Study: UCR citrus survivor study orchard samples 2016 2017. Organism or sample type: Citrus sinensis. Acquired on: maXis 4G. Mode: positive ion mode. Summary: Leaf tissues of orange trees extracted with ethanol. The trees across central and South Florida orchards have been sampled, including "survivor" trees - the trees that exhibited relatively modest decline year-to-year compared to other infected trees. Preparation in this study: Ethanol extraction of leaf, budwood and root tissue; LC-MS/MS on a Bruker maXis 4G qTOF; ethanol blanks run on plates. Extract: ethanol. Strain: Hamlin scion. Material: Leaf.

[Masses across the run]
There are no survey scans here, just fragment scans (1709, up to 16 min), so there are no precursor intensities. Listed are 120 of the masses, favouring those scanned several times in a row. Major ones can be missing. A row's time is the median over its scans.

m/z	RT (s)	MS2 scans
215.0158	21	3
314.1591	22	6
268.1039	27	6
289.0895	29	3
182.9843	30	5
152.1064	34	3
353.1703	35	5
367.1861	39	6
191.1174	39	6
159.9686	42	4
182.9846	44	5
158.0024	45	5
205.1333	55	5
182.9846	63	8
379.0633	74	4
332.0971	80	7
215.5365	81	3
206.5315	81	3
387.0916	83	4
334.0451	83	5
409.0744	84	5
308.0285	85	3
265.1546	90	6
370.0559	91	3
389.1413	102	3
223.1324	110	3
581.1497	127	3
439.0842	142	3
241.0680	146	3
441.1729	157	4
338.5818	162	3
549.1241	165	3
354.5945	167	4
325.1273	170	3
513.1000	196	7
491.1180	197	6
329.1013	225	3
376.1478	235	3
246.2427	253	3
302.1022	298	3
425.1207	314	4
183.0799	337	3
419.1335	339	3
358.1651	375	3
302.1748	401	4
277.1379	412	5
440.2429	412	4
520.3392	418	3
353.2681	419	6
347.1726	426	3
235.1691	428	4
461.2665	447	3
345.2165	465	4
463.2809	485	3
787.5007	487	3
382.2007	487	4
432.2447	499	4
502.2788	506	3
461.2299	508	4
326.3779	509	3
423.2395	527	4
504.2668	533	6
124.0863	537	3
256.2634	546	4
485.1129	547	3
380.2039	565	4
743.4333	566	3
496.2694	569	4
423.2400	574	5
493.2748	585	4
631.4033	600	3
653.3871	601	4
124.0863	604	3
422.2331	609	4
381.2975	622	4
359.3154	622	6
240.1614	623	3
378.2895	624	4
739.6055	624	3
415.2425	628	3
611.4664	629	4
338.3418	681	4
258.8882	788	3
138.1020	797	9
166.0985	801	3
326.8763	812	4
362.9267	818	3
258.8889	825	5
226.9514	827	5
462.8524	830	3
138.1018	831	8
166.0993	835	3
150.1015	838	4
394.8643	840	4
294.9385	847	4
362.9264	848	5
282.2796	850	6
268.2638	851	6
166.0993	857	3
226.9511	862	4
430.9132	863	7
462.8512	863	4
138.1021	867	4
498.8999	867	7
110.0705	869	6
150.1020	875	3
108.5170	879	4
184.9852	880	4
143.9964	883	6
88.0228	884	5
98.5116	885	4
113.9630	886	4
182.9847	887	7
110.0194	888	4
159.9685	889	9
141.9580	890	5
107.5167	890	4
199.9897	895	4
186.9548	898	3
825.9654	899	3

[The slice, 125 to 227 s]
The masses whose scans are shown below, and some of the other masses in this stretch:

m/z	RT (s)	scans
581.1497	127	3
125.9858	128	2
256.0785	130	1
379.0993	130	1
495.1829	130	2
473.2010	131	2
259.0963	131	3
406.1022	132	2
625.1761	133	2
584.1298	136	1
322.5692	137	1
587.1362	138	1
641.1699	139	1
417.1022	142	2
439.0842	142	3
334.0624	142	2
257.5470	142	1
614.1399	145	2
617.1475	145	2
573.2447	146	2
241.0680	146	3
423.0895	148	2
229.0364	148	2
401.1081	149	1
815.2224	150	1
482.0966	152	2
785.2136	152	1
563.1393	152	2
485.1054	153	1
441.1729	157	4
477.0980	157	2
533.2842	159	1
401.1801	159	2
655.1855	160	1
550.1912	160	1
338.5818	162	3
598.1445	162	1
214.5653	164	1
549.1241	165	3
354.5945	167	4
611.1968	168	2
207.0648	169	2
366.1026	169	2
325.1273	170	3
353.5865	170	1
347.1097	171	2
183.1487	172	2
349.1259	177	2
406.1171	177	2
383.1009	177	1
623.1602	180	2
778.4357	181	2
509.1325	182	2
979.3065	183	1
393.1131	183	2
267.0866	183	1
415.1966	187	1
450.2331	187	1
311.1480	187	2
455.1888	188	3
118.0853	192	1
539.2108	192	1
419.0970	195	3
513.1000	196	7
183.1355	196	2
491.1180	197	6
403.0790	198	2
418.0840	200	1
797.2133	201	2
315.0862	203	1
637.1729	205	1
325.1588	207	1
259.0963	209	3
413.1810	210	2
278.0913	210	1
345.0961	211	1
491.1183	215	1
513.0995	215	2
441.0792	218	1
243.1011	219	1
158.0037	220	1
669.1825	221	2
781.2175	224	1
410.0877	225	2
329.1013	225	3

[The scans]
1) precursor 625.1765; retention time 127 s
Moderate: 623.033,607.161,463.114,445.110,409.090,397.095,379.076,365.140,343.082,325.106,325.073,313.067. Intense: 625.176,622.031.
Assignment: The ion is C28H33O16+.

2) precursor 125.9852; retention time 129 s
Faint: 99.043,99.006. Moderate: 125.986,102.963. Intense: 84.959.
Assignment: Reads as inorganic or metal-containing ion. This scan alone may not settle the call.

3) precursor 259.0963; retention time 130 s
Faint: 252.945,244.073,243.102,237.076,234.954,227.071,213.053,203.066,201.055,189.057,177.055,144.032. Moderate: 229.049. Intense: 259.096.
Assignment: Ion C15H15O4+, likely [M+H]+ of C15H14O4; structure open.
Ranked candidates for C15H14O4 [M+H]+:
- Xanthoxyletin, COc1c2c(cc3oc(=O)ccc13)OC(C)(C)C=C2 (0.24)
- Alloxanthoxyletin, COc1cc2oc(=O)ccc2c2c1C=CC(C)(C)O2 (0.09)
- 4-methoxy-8,8-dimethylpyrano[2,3-f]chromen-2-one, COc1cc(=O)oc2c3c(ccc12)OC(C)(C)C=C3 (0.07)
- 3-methoxy-8,8-dimethylpyrano[2,3-f]chromen-2-one, COc1cc2ccc3c(c2oc1=O)C=CC(C)(C)O3 (0.05)
- other (0.55)
Annotated peaks:
- 259.096 C15H15O4+ precursor
- 229.049 C13H9O4+ (C2H6 lost)
- 227.071 C14H11O3+ (CH4O lost)
- 213.053 C13H9O3+ (C2H6O lost)
- 201.055 C12H9O3+ (C3H6O lost)
- 177.055 C10H9O3+ (C5H6O lost)

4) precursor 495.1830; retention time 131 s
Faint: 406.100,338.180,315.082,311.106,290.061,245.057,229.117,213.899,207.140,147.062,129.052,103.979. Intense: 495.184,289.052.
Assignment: Tentative composition C22H32NaO11+. This scan alone may not settle the call.
Annotated peaks:
- 495.184 C22H32NaO11+ precursor
- 315.082 C15H16NaO6+
- 289.052 C9H14NaO9+
- 129.052 C4H10NaO3+

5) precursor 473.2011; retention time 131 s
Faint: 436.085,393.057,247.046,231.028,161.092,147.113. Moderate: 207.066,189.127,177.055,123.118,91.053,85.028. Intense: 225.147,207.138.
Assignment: Tentative composition C22H33O11+.
Annotated peaks:
- 247.046 C9H11O8+
- 231.028 C12H7O5+
- 225.147 C13H21O3+
- 207.138 C13H19O2+
- 207.066 C11H11O4+
- 189.127 C13H17O+
- 177.055 C10H9O3+
- 123.118 C9H15+
- 91.053 C7H7+
- 85.028 C4H5O2+

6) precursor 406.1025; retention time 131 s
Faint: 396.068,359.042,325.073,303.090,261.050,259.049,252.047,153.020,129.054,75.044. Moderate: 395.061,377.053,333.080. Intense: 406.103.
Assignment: Fragments with one fitting formula: 75.044 C3H7O2+.

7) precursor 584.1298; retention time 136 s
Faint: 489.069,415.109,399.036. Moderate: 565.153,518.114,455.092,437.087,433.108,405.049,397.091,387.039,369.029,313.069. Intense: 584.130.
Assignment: Not annotated.

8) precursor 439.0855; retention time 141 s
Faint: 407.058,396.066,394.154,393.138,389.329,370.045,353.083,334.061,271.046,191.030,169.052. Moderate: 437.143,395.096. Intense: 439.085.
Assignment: The ion is C17H20NaO12+. This scan alone may not settle the call.

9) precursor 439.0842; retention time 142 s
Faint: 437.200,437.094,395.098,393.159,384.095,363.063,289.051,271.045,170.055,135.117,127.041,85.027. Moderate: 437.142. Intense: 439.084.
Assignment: Tentative composition C17H20NaO12+.

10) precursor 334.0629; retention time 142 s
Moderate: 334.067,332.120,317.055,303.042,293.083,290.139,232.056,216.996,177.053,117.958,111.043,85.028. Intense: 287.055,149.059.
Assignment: Fragments with one fitting formula: 85.028 C4H5O2+.

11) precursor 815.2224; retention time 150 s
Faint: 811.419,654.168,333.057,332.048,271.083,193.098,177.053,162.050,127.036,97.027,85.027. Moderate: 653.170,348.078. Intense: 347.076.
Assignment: Ion C35H43O22+, likely [M+H]+ of C35H42O22; structure open.
Ranked candidates for C35H42O22 [M+H]+:
- COc1cc(-c2oc3c(OC)c(O)cc(O)c3c(=O)c2OC2OC(COC(=O)CC(C)(O)CC(=O)OC3OC(CO)C(O)C(O)C3O)C(O)C(O)C2O)ccc1O (0.16)
- other (0.84)
Annotated peaks:
- 653.170 C29H33O17+
- 347.076 C17H15O8+
- 271.083 C12H15O7+
- 177.053 C10H9O3+

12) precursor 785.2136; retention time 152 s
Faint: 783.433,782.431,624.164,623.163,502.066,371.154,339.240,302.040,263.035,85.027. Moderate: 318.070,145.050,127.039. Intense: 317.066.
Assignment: Ion C34H41O21+, likely [M+H]+ of C34H40O21; structure open.
Annotated peaks:
- 371.154 C14H27O11+
- 317.066 C16H13O7+
- 145.050 C6H9O4+
- 127.039 C6H7O3+
- 85.027 C4H5O2+

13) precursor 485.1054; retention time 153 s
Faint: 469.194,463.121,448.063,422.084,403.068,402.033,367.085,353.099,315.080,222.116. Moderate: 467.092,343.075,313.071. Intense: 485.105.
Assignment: Tentative composition C22H22NaO11+.

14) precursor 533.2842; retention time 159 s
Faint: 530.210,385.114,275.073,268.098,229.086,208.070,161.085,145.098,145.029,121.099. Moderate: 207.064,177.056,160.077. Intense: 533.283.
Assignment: Ranked ion formulas (unconfirmed): C26H42N2NaO8+, score 0.09.

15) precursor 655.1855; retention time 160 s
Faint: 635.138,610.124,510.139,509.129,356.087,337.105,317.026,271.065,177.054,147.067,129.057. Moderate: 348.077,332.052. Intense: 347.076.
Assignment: The ion is C29H35O17+. Likely class: Flavonoids.
Annotated peaks:
- 509.129 C23H25O13+
- 347.076 C17H15O8+
- 337.105 C20H17O5+
- 177.054 C10H9O3+

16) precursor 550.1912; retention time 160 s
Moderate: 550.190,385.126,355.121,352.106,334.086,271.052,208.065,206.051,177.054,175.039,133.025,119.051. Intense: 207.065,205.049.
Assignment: The ion is C26H32NO12+.
Annotated peaks:
- 550.190 C26H32NO12+ precursor
- 385.126 C21H21O7+
- 355.121 C13H23O11+
- 207.065 C11H11O4+
- 205.049 C11H9O4+
- 177.054 C10H9O3+
- 175.039 C10H7O3+

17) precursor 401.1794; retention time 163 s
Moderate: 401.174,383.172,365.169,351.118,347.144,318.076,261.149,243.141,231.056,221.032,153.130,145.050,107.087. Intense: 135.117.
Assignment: Tentative composition C19H29O9+. This scan alone may not settle the call. Much of the strong signal is not assigned to this ion.

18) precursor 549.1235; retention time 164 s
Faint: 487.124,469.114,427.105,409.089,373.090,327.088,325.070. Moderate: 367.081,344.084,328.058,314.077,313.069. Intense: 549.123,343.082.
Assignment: Ion C25H25O14+, likely [M+H]+ of C25H24O14; structure open.
Annotated peaks:
- 549.123 C25H25O14+ precursor
- 487.124 C24H23O11+ (CH2O3 lost)
- 469.114 C24H21O10+ (CH4O4 lost)
- 409.089 C22H17O8+
- 373.090 C19H17O8+
- 367.081 C20H15O7+
- 343.082 C18H15O7+
- 327.088 C18H15O6+
- 325.070 C18H13O6+
- 313.069 C17H13O6+

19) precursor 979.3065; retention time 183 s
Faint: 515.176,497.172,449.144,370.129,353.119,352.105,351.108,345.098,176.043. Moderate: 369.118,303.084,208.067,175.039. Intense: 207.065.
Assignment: Ion C45H55O24+, likely [M+H]+ of C45H54O24; structure open.
Annotated peaks:
- 449.144 C22H25O10+
- 369.118 C17H21O9+
- 353.119 C24H17O3+
- 351.108 C17H19O8+
- 345.098 C18H17O7+
- 303.084 C16H15O6+
- 207.065 C11H11O4+
- 175.039 C10H7O3+

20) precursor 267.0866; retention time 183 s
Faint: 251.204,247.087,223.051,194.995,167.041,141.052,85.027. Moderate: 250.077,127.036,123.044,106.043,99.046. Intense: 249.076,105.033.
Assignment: Ion C13H15O6+, likely [M+H]+ of C13H14O6; structure open.
Ranked candidates:
- vacciniin, O=C(OCC1OC(O)C(O)C(O)C1O)c1ccccc1 as [M+H-H2O]+ (0.09)
- 2,4,5-trihydroxy-6-(hydroxymethyl)oxan-3-yl benzoate, O=C(OC1C(O)OC(CO)C(O)C1O)c1ccccc1 as [M+H-H2O]+ (0.05)
- O=C(OC1C2COC(O2)C(O)C1O)c1ccccc1 as [M+H]+ (0.04)
- other (0.82)
Annotated peaks:
- 249.076 C13H13O5+ (H2O lost)
- 123.044 C7H7O2+
- 105.033 C7H5O+

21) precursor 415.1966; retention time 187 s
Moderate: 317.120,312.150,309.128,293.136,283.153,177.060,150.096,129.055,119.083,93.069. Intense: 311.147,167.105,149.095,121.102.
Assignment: The ion is C20H31O9+.
Annotated peaks:
- 317.120 C14H21O8+ (C6H10O lost)
- 311.147 C16H23O6+
- 293.136 C16H21O5+
- 283.153 C15H23O5+
- 167.105 C10H15O2+
- 149.095 C10H13O+
- 129.055 C6H9O3+
- 121.102 C9H13+
- 93.069 C7H9+

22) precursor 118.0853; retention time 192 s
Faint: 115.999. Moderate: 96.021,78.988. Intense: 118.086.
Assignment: Tentative composition C5H12NO2+. This scan alone may not settle the call.

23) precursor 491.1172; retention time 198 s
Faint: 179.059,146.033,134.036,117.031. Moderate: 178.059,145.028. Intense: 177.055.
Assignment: The ion is C23H23O12+. Likely class: Cinnamic acids and derivatives.
Annotated peaks:
- 177.055 C10H9O3+
- 145.028 C9H5O2+

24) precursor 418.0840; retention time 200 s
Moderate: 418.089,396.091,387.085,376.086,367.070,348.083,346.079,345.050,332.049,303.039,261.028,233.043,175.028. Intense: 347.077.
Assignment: Level 4: C20H14F3N3O2S | [M+H]+.
Annotated peaks:
- 345.050 C17H11F2N2O2S+ (C3H4FN lost)

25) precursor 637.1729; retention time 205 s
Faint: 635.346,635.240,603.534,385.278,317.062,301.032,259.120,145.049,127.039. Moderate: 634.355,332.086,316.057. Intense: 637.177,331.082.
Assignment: Ion C29H33O16+, likely [M+H]+ of C29H32O16; structure open.
Annotated peaks:
- 637.177 C29H33O16+ precursor
- 331.082 C17H15O7+
- 127.039 C6H7O3+

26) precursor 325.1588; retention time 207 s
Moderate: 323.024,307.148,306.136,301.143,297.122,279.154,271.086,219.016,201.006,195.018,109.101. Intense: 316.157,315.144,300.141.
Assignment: Precursor loses H2O to 307.148, CH2O2 to 279.154. Fragments with one fitting formula: 109.101 C8H13+.

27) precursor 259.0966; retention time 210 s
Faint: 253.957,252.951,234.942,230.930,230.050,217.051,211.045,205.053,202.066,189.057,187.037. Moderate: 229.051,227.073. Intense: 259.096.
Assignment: Tentative composition C15H15O4+.

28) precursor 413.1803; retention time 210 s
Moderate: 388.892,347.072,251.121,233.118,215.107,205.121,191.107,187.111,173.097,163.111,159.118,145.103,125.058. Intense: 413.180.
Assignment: Tentative composition C20H29O9+.
Annotated peaks:
- 413.180 C20H29O9+ precursor
- 233.118 C14H17O3+
- 215.107 C14H15O2+
- 205.121 C13H17O2+
- 191.107 C12H15O2+
- 187.111 C13H15O+
- 173.097 C12H13O+
- 163.111 C11H15O+
- 159.118 C12H15+
- 125.058 C7H9O2+

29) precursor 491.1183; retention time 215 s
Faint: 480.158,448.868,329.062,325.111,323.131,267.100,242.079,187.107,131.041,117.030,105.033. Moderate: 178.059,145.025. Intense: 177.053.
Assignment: Tentative composition C23H23O12+. This scan alone may not settle the call.
Annotated peaks:
- 177.053 C10H9O3+
- 105.033 C7H5O+

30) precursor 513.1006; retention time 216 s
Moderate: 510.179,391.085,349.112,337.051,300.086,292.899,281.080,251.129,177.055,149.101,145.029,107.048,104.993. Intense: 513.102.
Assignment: Tentative composition C23H22NaO12+.

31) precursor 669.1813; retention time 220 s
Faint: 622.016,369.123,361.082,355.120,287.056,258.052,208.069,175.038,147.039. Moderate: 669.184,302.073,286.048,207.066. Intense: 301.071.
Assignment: Ion C33H33O15+, likely [M+H]+ of C33H32O15; structure open.
Ranked candidates for C33H32O15 [M+H]+:
- COc1cc(-c2cc(=O)c3c(O)cc(OC4OC(COC(=O)C=Cc5cc(OC)c(O)c(OC)c5)C(O)C(O)C4O)cc3o2)ccc1O (in silico) (0.15)
- COc1cc(C=CC(=O)OCC2OC(Oc3cc4oc(-c5ccc(O)cc5)cc(=O)c4c(O)c3OC)C(O)C(O)C2O)cc(OC)c1O (0.05)
- COc1cc(C=CC(=O)OCC2OC(Oc3cc(OC)c4c(=O)cc(-c5ccc(O)c(O)c5)oc4c3)C(O)C(O)C2O)cc(OC)c1O (in silico) (0.04)
- other (0.76)
Annotated peaks:
- 669.184 C33H33O15+ precursor
- 361.082 C25H13O3+
- 301.071 C16H13O6+
- 207.066 C11H11O4+
- 175.038 C10H7O3+

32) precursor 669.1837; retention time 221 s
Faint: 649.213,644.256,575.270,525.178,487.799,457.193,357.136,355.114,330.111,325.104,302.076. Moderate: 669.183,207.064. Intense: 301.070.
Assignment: Ion C33H33O15+, likely [M+H]+ of C33H32O15; structure open. This scan alone may not settle the call.
Ranked candidates for C33H32O15 [M+H]+:
- COc1cc(-c2cc(=O)c3c(O)cc(OC4OC(COC(=O)C=Cc5cc(OC)c(O)c(OC)c5)C(O)C(O)C4O)cc3o2)ccc1O (in silico) (0.14)
- COc1cc(C=CC(=O)OCC2OC(Oc3cc4oc(-c5ccc(O)cc5)cc(=O)c4c(O)c3OC)C(O)C(O)C2O)cc(OC)c1O (0.05)
- COc1cc(C=CC(=O)OCC2OC(Oc3cc(OC)c4c(=O)cc(-c5ccc(O)c(O)c5)oc4c3)C(O)C(O)C2O)cc(OC)c1O (in silico) (0.04)
- other (0.77)
Annotated peaks:
- 669.183 C33H33O15+ precursor
- 525.178 C28H29O10+
- 325.104 C19H17O5+
- 301.070 C16H13O6+
- 207.064 C11H11O4+

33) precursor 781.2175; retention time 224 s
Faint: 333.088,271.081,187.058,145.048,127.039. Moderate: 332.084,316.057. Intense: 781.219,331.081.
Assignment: Tentative composition C35H41O20+.
Annotated peaks:
- 781.219 C35H41O20+ precursor
- 331.081 C17H15O7+
- 271.081 C12H15O7+
- 145.048 C6H9O4+
- 127.039 C6H7O3+

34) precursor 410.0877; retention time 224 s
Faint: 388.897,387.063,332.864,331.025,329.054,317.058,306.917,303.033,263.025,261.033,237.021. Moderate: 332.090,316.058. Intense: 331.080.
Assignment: Unknown.

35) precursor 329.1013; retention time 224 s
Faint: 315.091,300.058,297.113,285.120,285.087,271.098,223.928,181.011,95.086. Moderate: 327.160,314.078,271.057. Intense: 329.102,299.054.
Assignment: Ion C18H17O6+, likely [M+H]+ of C18H16O6; structure open. This scan alone may not settle the call.
Ranked candidates for C18H16O6 [M+H]+:
- COc1ccc(-c2cc(=O)c3c(OC)c(O)c(OC)cc3o2)cc1 (0.06)
- 4'-Hydroxy-5,6,7-trimethoxyflavone, COc1cc2oc(-c3ccc(O)cc3)cc(=O)c2c(OC)c1OC (0.04)
- COc1cc(OC)c2c(=O)c(OC)c(-c3ccc(O)cc3)oc2c1 (0.03)
- other (0.87)
Annotated peaks:
- 329.102 C18H17O6+ precursor
- 299.054 C16H11O6+ (C2H6 lost)
- 271.098 C16H15O4+ (C2H2O2 lost)
- 271.057 C15H11O5+ (C3H6O lost)

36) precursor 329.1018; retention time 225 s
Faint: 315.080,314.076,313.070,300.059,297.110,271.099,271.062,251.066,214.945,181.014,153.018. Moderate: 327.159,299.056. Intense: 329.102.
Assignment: Ion C18H17O6+, likely [M+H]+ of C18H16O6; structure open. This scan alone may not settle the call.
Annotated peaks:
- 329.102 C18H17O6+ precursor
- 313.070 C17H13O6+ (CH4 lost)
- 299.056 C16H11O6+ (C2H6 lost)
- 181.014 C8H5O5+
- 153.018 C7H5O4+

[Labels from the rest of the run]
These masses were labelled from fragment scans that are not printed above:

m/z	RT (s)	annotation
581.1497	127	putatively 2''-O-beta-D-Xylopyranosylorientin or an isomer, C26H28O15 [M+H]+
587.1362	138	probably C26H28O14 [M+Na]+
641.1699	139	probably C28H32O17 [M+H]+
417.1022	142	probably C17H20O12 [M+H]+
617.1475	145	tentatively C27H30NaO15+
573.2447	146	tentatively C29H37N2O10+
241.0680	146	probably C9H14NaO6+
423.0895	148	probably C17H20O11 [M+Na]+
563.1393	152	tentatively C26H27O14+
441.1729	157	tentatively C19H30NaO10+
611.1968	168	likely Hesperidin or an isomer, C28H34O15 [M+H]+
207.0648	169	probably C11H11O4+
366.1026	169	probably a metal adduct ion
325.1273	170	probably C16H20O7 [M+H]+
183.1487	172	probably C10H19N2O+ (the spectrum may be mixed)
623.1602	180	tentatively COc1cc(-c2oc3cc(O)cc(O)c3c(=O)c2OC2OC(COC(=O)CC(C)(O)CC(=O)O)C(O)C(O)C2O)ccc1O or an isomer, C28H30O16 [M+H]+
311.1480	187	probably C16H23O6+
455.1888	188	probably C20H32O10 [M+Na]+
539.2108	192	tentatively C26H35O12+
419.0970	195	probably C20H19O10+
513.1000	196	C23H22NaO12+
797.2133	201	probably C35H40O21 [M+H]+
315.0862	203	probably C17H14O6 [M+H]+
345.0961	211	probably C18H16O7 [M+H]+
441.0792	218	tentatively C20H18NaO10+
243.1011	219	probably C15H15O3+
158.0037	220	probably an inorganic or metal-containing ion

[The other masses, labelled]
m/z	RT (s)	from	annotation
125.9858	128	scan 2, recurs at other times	probably an inorganic or metal-containing ion (perhaps background, or a peak's tail)
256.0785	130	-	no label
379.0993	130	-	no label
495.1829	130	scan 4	tentatively C22H32NaO11+
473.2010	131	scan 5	tentatively C22H33O11+
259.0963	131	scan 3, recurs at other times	probably C15H14O4 [M+H]+ (perhaps background, or a peak's tail)
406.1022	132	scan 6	no label
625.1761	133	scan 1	probably C28H33O16+
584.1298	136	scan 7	no label
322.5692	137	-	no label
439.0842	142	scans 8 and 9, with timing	probably [M+Na]+ of the molecule that gives 417.1022 (C17H20O12)
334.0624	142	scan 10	no label
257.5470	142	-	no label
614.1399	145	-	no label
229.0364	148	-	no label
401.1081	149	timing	probably [M+H]+ of the molecule that gives 423.0895 (C17H20O11)
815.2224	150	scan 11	probably C35H42O22 [M+H]+
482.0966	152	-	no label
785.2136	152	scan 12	probably C34H40O21 [M+H]+
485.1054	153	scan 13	tentatively C22H22NaO11+
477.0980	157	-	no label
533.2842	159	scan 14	no label
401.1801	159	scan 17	tentatively C19H29O9+ (the spectrum may be mixed)
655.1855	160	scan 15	C29H35O17+
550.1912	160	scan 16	C26H32NO12+
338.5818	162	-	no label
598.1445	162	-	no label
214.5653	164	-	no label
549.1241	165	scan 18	probably C25H24O14 [M+H]+
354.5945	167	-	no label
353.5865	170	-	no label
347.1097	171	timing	probably [M+Na]+ of the molecule that gives 325.1273 (C16H20O7)
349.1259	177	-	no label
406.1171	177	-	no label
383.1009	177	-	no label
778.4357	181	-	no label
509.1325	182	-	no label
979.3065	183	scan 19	probably C45H54O24 [M+H]+
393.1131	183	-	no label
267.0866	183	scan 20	probably C13H14O6 [M+H]+
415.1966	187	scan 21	C20H31O9+
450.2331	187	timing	probably [M+NH4]+ of the molecule that gives 455.1888 (C20H32O10)
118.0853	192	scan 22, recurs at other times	tentatively C5H12NO2+ (perhaps background, or a peak's tail)
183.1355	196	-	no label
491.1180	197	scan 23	C23H23O12+
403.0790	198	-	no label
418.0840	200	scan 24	probably C20H14F3N3O2S [M+H]+
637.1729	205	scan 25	probably C29H32O16 [M+H]+
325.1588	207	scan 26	no label
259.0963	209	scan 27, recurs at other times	tentatively C15H15O4+ (perhaps background, or a peak's tail)
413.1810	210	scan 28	tentatively C20H29O9+
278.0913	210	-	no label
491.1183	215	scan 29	tentatively C23H23O12+
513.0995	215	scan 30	tentatively C23H22NaO12+
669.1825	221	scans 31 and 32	probably C33H32O15 [M+H]+
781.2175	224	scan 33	tentatively C35H41O20+
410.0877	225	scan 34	no label
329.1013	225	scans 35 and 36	probably C18H16O6 [M+H]+

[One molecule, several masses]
- At 142 s, 2 masses probably come from one molecule, C17H20O12: 417.1022 [M+H]+ and 439.0842 [M+Na]+.
- At 148 s, 2 masses probably come from one molecule, C17H20O11: 423.0895 [M+Na]+ and 401.1081 [M+H]+.
- At 170 s, 2 masses probably come from one molecule, C16H20O7: 325.1273 [M+H]+ and 347.1097 [M+Na]+.
- At 188 s, 2 masses probably come from one molecule, C20H32O10: 455.1888 [M+Na]+ and 450.2331 [M+NH4]+.